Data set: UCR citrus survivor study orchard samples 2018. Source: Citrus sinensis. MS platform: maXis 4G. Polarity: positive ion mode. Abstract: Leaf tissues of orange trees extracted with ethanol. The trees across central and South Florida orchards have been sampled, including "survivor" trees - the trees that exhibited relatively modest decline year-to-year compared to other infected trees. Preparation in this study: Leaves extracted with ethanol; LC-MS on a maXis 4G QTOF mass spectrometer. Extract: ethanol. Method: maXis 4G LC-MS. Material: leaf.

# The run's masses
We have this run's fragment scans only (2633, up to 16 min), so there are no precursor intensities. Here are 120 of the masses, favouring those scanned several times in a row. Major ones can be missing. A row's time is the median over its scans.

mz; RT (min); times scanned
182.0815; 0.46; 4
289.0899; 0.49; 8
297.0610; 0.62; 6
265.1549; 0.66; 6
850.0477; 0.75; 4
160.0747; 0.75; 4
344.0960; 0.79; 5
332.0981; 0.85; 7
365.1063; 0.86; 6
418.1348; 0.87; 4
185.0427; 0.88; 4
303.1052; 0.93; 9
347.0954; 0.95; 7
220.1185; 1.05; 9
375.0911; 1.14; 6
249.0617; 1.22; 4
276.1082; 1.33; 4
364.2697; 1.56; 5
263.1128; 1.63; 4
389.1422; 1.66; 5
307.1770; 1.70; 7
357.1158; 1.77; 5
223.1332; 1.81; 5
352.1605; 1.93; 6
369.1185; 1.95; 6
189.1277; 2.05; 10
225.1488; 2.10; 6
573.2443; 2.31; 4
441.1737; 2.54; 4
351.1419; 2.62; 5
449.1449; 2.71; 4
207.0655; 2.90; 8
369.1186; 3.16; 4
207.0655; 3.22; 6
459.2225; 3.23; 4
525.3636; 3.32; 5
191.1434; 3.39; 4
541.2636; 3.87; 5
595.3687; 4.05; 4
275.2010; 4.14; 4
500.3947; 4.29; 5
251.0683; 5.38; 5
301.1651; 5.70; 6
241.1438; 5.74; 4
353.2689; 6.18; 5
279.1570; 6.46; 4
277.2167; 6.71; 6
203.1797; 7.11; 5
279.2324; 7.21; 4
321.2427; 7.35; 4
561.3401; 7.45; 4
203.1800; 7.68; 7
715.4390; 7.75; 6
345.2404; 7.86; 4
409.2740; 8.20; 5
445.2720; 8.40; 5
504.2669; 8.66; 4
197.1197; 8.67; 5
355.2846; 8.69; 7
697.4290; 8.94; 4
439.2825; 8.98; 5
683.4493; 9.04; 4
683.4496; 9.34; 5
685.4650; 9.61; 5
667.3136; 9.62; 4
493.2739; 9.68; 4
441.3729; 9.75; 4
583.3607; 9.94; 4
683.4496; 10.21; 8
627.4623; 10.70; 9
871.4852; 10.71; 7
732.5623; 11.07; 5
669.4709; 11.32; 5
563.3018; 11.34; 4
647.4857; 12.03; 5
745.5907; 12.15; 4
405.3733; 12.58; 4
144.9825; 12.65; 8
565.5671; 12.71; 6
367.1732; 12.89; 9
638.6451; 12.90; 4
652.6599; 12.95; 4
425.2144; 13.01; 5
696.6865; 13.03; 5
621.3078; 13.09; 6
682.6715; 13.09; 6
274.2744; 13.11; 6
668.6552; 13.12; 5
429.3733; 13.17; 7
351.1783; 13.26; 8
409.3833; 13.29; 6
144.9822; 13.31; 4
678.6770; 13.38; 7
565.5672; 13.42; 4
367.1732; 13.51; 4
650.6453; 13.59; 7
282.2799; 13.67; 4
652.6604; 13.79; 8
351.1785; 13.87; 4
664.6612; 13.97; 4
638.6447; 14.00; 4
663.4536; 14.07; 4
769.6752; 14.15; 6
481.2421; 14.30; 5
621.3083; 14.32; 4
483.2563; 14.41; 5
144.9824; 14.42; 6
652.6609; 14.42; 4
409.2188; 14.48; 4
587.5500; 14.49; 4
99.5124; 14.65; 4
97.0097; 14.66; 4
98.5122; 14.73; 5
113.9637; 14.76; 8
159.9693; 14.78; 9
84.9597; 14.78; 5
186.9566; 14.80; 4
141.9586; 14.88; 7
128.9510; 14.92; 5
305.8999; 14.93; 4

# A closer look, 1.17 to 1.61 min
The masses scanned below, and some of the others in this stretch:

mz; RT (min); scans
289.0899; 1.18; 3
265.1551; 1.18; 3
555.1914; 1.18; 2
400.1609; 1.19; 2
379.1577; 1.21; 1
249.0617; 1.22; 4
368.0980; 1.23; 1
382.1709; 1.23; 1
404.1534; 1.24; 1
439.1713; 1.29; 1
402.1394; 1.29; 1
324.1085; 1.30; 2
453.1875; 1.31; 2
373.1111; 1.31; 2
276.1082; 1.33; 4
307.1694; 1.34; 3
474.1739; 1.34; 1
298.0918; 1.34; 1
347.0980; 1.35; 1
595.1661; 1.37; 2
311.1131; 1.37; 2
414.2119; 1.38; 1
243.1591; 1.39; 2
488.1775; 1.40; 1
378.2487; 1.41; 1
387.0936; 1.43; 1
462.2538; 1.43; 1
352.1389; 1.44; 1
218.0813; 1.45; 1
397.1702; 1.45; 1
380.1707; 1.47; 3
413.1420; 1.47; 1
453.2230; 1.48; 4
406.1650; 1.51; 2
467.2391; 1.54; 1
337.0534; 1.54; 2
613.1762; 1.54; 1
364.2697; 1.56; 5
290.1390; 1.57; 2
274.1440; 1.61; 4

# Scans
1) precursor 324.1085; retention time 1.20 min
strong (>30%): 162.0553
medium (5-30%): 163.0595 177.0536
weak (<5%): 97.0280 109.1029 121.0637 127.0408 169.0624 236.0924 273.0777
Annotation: Tentative composition C15H18NO7+. Estimated probability 0.62.
Peaks:
236.0924 C12H14NO4+ (C3H4O3 lost)
162.0553 C9H8NO2+

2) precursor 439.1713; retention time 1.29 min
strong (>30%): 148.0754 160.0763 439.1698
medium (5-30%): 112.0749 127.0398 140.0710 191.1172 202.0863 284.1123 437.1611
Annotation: Ion C20H27N2O9+, likely [M+H]+ of C20H26N2O9; structure open. A better scan would help confirm this. Estimated probability 0.83.
Structure candidates for C20H26N2O9 [M+H]+, most likely first:
CNCCc1c[nH]c2ccc(OC3OC(COC(=O)CC(=O)O)C(O)C(O)C3O)cc12 (in silico) 10%
none of these 90%
Peaks:
439.1698 precursor
284.1123 C13H18NO6+
202.0863 C12H12NO2+
191.1172 C11H15N2O+
160.0763 C10H10NO+
148.0754 C9H10NO+
140.0710 C7H10NO2+
127.0398 C6H7O3+
112.0749 C6H10NO+

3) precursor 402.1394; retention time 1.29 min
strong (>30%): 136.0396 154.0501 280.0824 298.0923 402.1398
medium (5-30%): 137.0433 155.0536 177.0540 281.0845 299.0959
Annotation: Ion C17H24NO10+, likely [M+H]+ of C17H23NO10; structure open. Estimated probability 0.80.
Structure candidates for C17H23NO10 [M+H]+, most likely first:
CC(C)(OC1OC(COC(=O)c2cc(N)ccc2O)C(O)C(O)C1O)C(=O)O (in silico) 16%
CC(CC(=O)O)OC1OC(COC(=O)c2cc(N)ccc2O)C(O)C(O)C1O (in silico) 3%
none of these 81%
Peaks:
402.1398 precursor
298.0923 C13H16NO7+
280.0824 C13H14NO6+
177.0540 C10H9O3+
154.0501 C7H8NO3+
136.0396 C7H6NO2+

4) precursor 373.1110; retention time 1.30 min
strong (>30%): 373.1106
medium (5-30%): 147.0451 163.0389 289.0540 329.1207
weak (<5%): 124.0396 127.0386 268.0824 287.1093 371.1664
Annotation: Tentative composition C14H22NaO10+. Estimated probability 0.71.
Peaks:
373.1106 precursor
329.1207 C13H22NaO8+ (CO2 lost)
289.0540 C9H14NaO9+ (C5H8O lost)
287.1093 C11H20NaO7+ (C3H2O3 lost)
163.0389 C9H7O3+
147.0451 C9H7O2+
127.0386 C6H7O3+

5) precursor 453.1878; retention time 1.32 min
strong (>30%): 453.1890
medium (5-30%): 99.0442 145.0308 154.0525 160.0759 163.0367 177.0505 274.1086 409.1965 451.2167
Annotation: Tentative composition C24H30NaO7+. A better scan would help confirm this.

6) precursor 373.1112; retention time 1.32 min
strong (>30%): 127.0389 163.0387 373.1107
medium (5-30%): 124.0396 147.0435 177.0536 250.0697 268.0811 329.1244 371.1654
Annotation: Tentative composition C14H22NaO10+. A better scan would help confirm this.

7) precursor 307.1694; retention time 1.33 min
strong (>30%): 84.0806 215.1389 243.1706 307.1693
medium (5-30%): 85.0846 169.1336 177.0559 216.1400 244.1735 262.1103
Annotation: By mass alone: 169.1336 C9H17N2O+, 84.0806 C5H10N+. Commonly read as 84.0806 (lysine or pipecolate immonium), though other structures fit. Ranked ion formulas (unconfirmed): C13H27N2O4S+, score 0.27.

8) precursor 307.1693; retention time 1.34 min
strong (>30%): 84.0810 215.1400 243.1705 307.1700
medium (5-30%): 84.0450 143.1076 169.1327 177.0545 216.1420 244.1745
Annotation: Ranked ion formulas (unconfirmed): C13H27N2O4S+, score 0.79. If right, neutral C13H26N2O4S, [M+H]+. If C13H27N2O4S+: fragments: 243.1705 C12H23N2O3+, 215.1400 C10H19N2O3+, 143.1076 C8H15O2+, 84.0810 C5H10N+, 84.0450 C4H6NO+.

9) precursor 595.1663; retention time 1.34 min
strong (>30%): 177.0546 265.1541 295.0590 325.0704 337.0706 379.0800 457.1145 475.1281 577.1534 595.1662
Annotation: The ion is C27H31O15+.

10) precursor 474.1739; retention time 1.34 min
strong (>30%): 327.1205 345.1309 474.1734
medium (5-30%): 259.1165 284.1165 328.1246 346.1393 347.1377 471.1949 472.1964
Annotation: Likely Folinic acid, Nc1nc(=O)c2c([nH]1)NCC(CNc1ccc(C(=O)NC(CCC(=O)O)C(=O)O)cc1)N2C=O (C20H23N7O7, [M+H]+). Estimated probability 0.71. Class: Carboxylic acids and derivatives.
Structure candidates for C20H23N7O7 [M+H]+, most likely first:
Folinic acid, Nc1nc(=O)c2c([nH]1)NCC(CNc1ccc(C(=O)NC(CCC(=O)O)C(=O)O)cc1)N2C=O 71%
CN1C(=O)c2nc(N)nc(=O)n2CC1CNc1ccc(C(=O)NC(CCC(=O)O)C(=O)O)cc1 5%
10-Formyltetrahydrofolate, Nc1nc2c(c(=O)[nH]1)NC(CN(C=O)c1ccc(C(=O)NC(CCC(=O)O)C(=O)O)cc1)CN2 3%
none of these 21%
Peaks:
474.1734 precursor
346.1393 C17H20N3O5+
345.1309 C15H17N6O4+
327.1205 C15H15N6O3+ (piece *C(=O)c1ccc(NCC2CNc3[nH]c(N)nc(=O)c3N2C=O)cc1)
284.1165 C16H16N2O3+•
259.1165 C10H17N3O5+•

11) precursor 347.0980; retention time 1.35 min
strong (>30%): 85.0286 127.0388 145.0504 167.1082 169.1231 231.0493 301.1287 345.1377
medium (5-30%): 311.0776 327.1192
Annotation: Neutral losses: 2 H2O to 311.0776. By mass alone: 127.0388 C6H7O3+, 85.0286 C4H5O2+.

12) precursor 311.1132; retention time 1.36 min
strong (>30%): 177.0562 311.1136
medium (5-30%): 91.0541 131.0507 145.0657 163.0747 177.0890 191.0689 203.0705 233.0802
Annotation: The ion is C15H19O7+. A better scan would help confirm this.

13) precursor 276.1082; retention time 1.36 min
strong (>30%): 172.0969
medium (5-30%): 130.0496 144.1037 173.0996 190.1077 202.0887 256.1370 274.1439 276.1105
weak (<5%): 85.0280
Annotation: Ion C11H18NO7+, likely [M+H]+ of C11H17NO7; structure open. Estimated probability 0.92. Class: Carboxylic acids and derivatives. A better scan would help confirm this.
Peaks:
276.1105 precursor
190.1077 C8H16NO4+ (C3H2O3 lost)
172.0969 C8H14NO3+
130.0496 C5H8NO3+
85.0280 C4H5O2+

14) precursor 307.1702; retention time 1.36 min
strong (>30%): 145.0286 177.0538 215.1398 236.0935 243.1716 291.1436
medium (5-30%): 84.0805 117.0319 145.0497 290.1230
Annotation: By mass alone: 145.0497 C6H9O4+, 84.0805 C5H10N+. Commonly read as 84.0805 (lysine or pipecolate immonium), though other structures fit.

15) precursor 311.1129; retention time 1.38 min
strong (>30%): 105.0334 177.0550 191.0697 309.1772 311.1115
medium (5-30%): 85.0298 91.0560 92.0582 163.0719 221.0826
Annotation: Tentative composition C15H19O7+.

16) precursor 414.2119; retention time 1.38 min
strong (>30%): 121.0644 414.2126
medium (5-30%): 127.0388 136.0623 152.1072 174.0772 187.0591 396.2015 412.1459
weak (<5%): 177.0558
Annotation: Neutral losses: H2O to 396.2015. By mass alone: 152.1072 C9H14NO+, 127.0388 C6H7O3+.

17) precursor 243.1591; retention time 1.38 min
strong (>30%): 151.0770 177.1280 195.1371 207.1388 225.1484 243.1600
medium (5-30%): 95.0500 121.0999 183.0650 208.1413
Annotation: Tentative composition C13H23O4+.

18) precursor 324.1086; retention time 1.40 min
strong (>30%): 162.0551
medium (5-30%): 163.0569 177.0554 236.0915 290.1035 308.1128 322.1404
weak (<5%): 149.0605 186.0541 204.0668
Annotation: Tentative composition C15H18NO7+. A better scan would help confirm this. Estimated probability 0.69.
Peaks:
236.0915 C12H14NO4+ (C3H4O3 lost)
177.0554 C10H9O3+
162.0551 C9H8NO2+

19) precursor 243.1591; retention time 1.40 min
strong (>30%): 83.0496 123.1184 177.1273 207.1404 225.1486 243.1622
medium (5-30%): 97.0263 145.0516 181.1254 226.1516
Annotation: Neutral losses: H2O to 225.1486. By mass alone: 83.0496 C5H7O+.

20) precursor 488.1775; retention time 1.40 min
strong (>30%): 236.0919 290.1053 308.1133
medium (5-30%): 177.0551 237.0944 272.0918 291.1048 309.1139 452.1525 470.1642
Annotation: Ion C21H30NO12+, likely [M+H]+ of C21H29NO12; structure open. Estimated probability 0.83.
Peaks:
308.1133 C15H18NO6+
236.0919 C12H14NO4+
177.0551 C10H9O3+

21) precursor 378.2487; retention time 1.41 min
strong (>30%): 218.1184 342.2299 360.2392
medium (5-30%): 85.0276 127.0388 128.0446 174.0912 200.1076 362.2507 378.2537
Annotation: [M+H]+ of C18H35NO7; a weak lead is O=C(CCCO)CCCCC(O)CCCC(O)C1NC(CO)C(O)C1O or something close to it.

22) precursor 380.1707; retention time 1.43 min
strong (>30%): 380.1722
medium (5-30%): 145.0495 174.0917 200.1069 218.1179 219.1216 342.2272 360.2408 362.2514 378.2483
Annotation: Ion C19H26NO7+, likely [M+H]+ of C19H25NO7; structure open. Estimated probability 0.73.
Peaks:
380.1722 precursor
218.1179 C13H16NO2+
200.1069 C13H14NO+
174.0917 C11H12NO+
145.0495 C6H9O4+

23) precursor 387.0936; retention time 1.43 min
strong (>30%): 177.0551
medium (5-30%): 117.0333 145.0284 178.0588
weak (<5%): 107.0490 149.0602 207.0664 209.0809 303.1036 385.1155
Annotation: [M+H]+ of C16H18O11; best candidate, uncertain: O-Feruloylgalactaric acid, COc1cc(C=CC(=O)OC(C(=O)O)C(O)C(O)C(O)C(=O)O)ccc1O. Estimated probability 0.50.
Structure candidates for C16H18O11 [M+H]+, most likely first:
O-Feruloylgalactaric acid, COc1cc(C=CC(=O)OC(C(=O)O)C(O)C(O)C(O)C(=O)O)ccc1O 50%
none of these 50%
Peaks:
177.0551 C10H9O3+
145.0284 C9H5O2+
117.0333 C8H5O+

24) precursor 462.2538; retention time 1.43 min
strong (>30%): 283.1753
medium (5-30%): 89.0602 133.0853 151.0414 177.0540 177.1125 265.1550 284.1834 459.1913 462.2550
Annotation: Ion C18H40NO12+, likely [M+NH4]+ of C18H36O12; structure open. Estimated probability 0.87. Class: Organooxygen compounds. A better scan would help confirm this.
Structure candidates for C18H36O12 [M+NH4]+, most likely first:
OCCOCCOCCOCCOCCOCCOC1OC(CO)C(O)C(O)C1O (in silico) 17%
none of these 83%
Peaks:
462.2550 precursor
283.1753 C12H27O7+
177.1125 C8H17O4+
177.0540 C10H9O3+
133.0853 C6H13O3+
89.0602 C4H9O2+

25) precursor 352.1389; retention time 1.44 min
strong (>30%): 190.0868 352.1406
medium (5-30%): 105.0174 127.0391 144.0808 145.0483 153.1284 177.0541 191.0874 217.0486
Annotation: Tentative composition C17H22NO7+. Estimated probability 0.81.
Peaks:
352.1406 precursor
190.0868 C11H12NO2+
177.0541 C10H9O3+
153.1284 C10H17O+
144.0808 C10H10N+
127.0391 C6H7O3+
105.0174 C3H5O4+

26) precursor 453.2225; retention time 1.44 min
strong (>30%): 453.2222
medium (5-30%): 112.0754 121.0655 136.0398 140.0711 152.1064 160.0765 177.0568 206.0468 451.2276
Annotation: By mass alone: 140.0711 C7H10NO2+, 121.0655 C8H9O+.

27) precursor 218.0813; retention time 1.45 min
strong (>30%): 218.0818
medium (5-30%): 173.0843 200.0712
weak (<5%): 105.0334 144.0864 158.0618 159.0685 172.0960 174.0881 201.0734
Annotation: The ion is C12H12NO3+. A better scan would help confirm this. Estimated probability 0.96.
Peaks:
218.0818 precursor
200.0712 C12H10NO2+ (H2O lost)
173.0843 C11H11NO+•
159.0685 C10H9NO+•
105.0334 C7H5O+

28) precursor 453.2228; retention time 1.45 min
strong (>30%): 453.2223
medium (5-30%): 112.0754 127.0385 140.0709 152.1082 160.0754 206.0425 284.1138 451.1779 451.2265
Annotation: By mass alone: 140.0709 C7H10NO2+.

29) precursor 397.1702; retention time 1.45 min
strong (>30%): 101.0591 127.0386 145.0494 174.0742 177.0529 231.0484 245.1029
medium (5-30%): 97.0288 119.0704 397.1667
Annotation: By mass alone: 119.0704 C5H11O3+, 97.0288 C5H5O2+.

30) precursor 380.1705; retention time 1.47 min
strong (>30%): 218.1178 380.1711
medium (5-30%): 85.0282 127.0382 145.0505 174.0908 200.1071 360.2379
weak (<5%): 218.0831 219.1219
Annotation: Tentative composition C19H26NO7+. Estimated probability 0.72.
Peaks:
380.1711 precursor
218.1178 C13H16NO2+
200.1071 C13H14NO+
174.0908 C11H12NO+
145.0505 C6H9O4+
127.0382 C6H7O3+
85.0282 C4H5O2+

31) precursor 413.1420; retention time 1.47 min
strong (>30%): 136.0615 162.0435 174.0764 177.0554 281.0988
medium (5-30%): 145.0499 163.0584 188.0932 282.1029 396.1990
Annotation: Likely N6-Threonylcarbamoyladenosine, CC(O)C(NC(=O)Nc1ncnc2c1ncn2C1OC(CO)C(O)C1O)C(=O)O (C15H20N6O8, [M+H]+). Estimated probability 0.76. Class: Purine nucleosides.
Structure candidates for C15H20N6O8 [M+H]+, most likely first:
N6-Threonylcarbamoyladenosine, CC(O)C(NC(=O)Nc1ncnc2c1ncn2C1OC(CO)C(O)C1O)C(=O)O 76%
CC(O)C(NC(=O)N(c1ncnc2nc[nH]c12)C1OC(CO)C(O)C1O)C(=O)O 3%
CC(O)C(N)C(=O)OC(=O)Nc1ncnc2c1ncn2C1OC(CO)C(O)C1O 3%
none of these 18%
Peaks:
188.0932 C9H10N5+
177.0554 C10H9O3+
174.0764 C7H12NO4+
162.0435 C8H6N2O2+•
145.0499 C6H9O4+

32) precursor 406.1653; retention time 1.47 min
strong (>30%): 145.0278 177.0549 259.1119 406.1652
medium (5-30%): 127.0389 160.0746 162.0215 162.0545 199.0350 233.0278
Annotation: By mass alone: 127.0389 C6H7O3+. Ranked ion formulas (unconfirmed): C16H28N3O7S+, score 0.16.

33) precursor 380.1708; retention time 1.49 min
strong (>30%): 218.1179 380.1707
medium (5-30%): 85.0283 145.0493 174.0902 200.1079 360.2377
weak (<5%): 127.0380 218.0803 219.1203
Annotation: Tentative composition C19H26NO7+. Estimated probability 0.72.
Peaks:
380.1707 precursor
218.1179 C13H16NO2+
200.1079 C13H14NO+
145.0493 C6H9O4+
85.0283 C4H5O2+

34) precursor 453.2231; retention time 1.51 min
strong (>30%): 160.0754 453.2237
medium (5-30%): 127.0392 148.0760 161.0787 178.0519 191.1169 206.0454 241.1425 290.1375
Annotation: By mass alone: 127.0392 C6H7O3+.

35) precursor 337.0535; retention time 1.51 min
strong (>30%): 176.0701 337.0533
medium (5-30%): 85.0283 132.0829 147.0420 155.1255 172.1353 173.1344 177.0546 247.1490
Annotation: By mass alone: 85.0283 C4H5O2+.

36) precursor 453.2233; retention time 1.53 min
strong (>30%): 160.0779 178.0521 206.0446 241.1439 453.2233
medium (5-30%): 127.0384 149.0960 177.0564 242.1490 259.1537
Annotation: By mass alone: 149.0960 C10H13O+.

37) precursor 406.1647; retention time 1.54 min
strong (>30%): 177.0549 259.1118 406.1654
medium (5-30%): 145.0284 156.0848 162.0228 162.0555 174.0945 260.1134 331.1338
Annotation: Neutral losses: C2H5NO2 to 331.1338.

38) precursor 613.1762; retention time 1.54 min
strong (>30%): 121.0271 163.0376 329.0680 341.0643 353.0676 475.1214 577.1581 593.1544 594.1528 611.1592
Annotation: The ion is C27H33O16+. A better scan would help confirm this.

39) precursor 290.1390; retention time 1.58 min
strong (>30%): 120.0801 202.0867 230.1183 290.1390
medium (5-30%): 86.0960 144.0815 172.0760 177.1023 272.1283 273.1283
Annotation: Ion C16H20NO4+, likely [M+H]+ of C16H19NO4; structure open. Estimated probability 0.91. Class: Quinolines and derivatives. A better scan would help confirm this.
Peaks:
290.1390 precursor
272.1283 C16H18NO3+ (H2O lost)
230.1183 C14H16NO2+ (C2H4O2 lost)
202.0867 C12H12NO2+ (C4H8O2 lost)
172.0760 C11H10NO+
144.0815 C10H10N+
120.0801 C8H10N+
86.0960 C5H12N+

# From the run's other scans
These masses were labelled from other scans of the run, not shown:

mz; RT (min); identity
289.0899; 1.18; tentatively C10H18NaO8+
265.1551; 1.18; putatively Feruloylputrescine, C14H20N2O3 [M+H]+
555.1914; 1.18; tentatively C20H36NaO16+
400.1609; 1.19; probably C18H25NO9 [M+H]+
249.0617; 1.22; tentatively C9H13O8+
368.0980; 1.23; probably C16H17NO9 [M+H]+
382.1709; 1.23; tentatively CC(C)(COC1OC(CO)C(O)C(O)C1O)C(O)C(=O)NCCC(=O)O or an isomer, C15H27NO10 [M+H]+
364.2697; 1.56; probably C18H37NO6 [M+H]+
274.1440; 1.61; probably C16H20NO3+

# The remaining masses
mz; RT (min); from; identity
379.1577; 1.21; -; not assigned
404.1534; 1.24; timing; probably [M+Na]+ of the molecule that gives 382.1709 (C15H27NO10)
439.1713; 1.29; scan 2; probably C20H26N2O9 [M+H]+
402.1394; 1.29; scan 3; probably C17H23NO10 [M+H]+
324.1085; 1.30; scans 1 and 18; tentatively C15H18NO7+
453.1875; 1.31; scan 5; tentatively C24H30NaO7+
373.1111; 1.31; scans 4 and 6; tentatively C14H22NaO10+
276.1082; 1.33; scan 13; probably C11H17NO7 [M+H]+
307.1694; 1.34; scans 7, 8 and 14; not assigned
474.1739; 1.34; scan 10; likely Folinic acid, C20H23N7O7 [M+H]+
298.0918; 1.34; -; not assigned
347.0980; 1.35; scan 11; not assigned
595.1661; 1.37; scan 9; probably C27H31O15+
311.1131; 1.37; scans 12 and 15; probably C15H19O7+
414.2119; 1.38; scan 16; not assigned
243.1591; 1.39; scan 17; tentatively C13H23O4+
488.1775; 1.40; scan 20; probably C21H29NO12 [M+H]+
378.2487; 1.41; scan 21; tentatively O=C(CCCO)CCCCC(O)CCCC(O)C1NC(CO)C(O)C1O or an isomer, C18H35NO7 [M+H]+
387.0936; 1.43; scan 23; tentatively O-Feruloylgalactaric acid, C16H18O11 [M+H]+
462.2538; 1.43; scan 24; probably C18H36O12 [M+NH4]+
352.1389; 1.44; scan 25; tentatively C17H22NO7+
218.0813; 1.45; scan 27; probably C12H12NO3+
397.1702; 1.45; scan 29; not assigned
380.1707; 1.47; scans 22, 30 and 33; probably C19H25NO7 [M+H]+
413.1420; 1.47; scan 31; likely N6-Threonylcarbamoyladenosine, C15H20N6O8 [M+H]+
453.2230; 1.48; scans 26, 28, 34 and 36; not assigned
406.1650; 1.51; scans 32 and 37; not assigned
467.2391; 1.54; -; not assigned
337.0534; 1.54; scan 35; not assigned
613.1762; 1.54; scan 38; probably C27H33O16+
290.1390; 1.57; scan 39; probably C16H19NO4 [M+H]+

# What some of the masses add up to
- At 1.23 min, 2 masses probably come from one molecule, tentatively CC(C)(COC1OC(CO)C(O)C(O)C1O)C(O)C(=O)NCCC(=O)O or an isomer (C15H27NO10): 382.1709 [M+H]+ and 404.1534 [M+Na]+.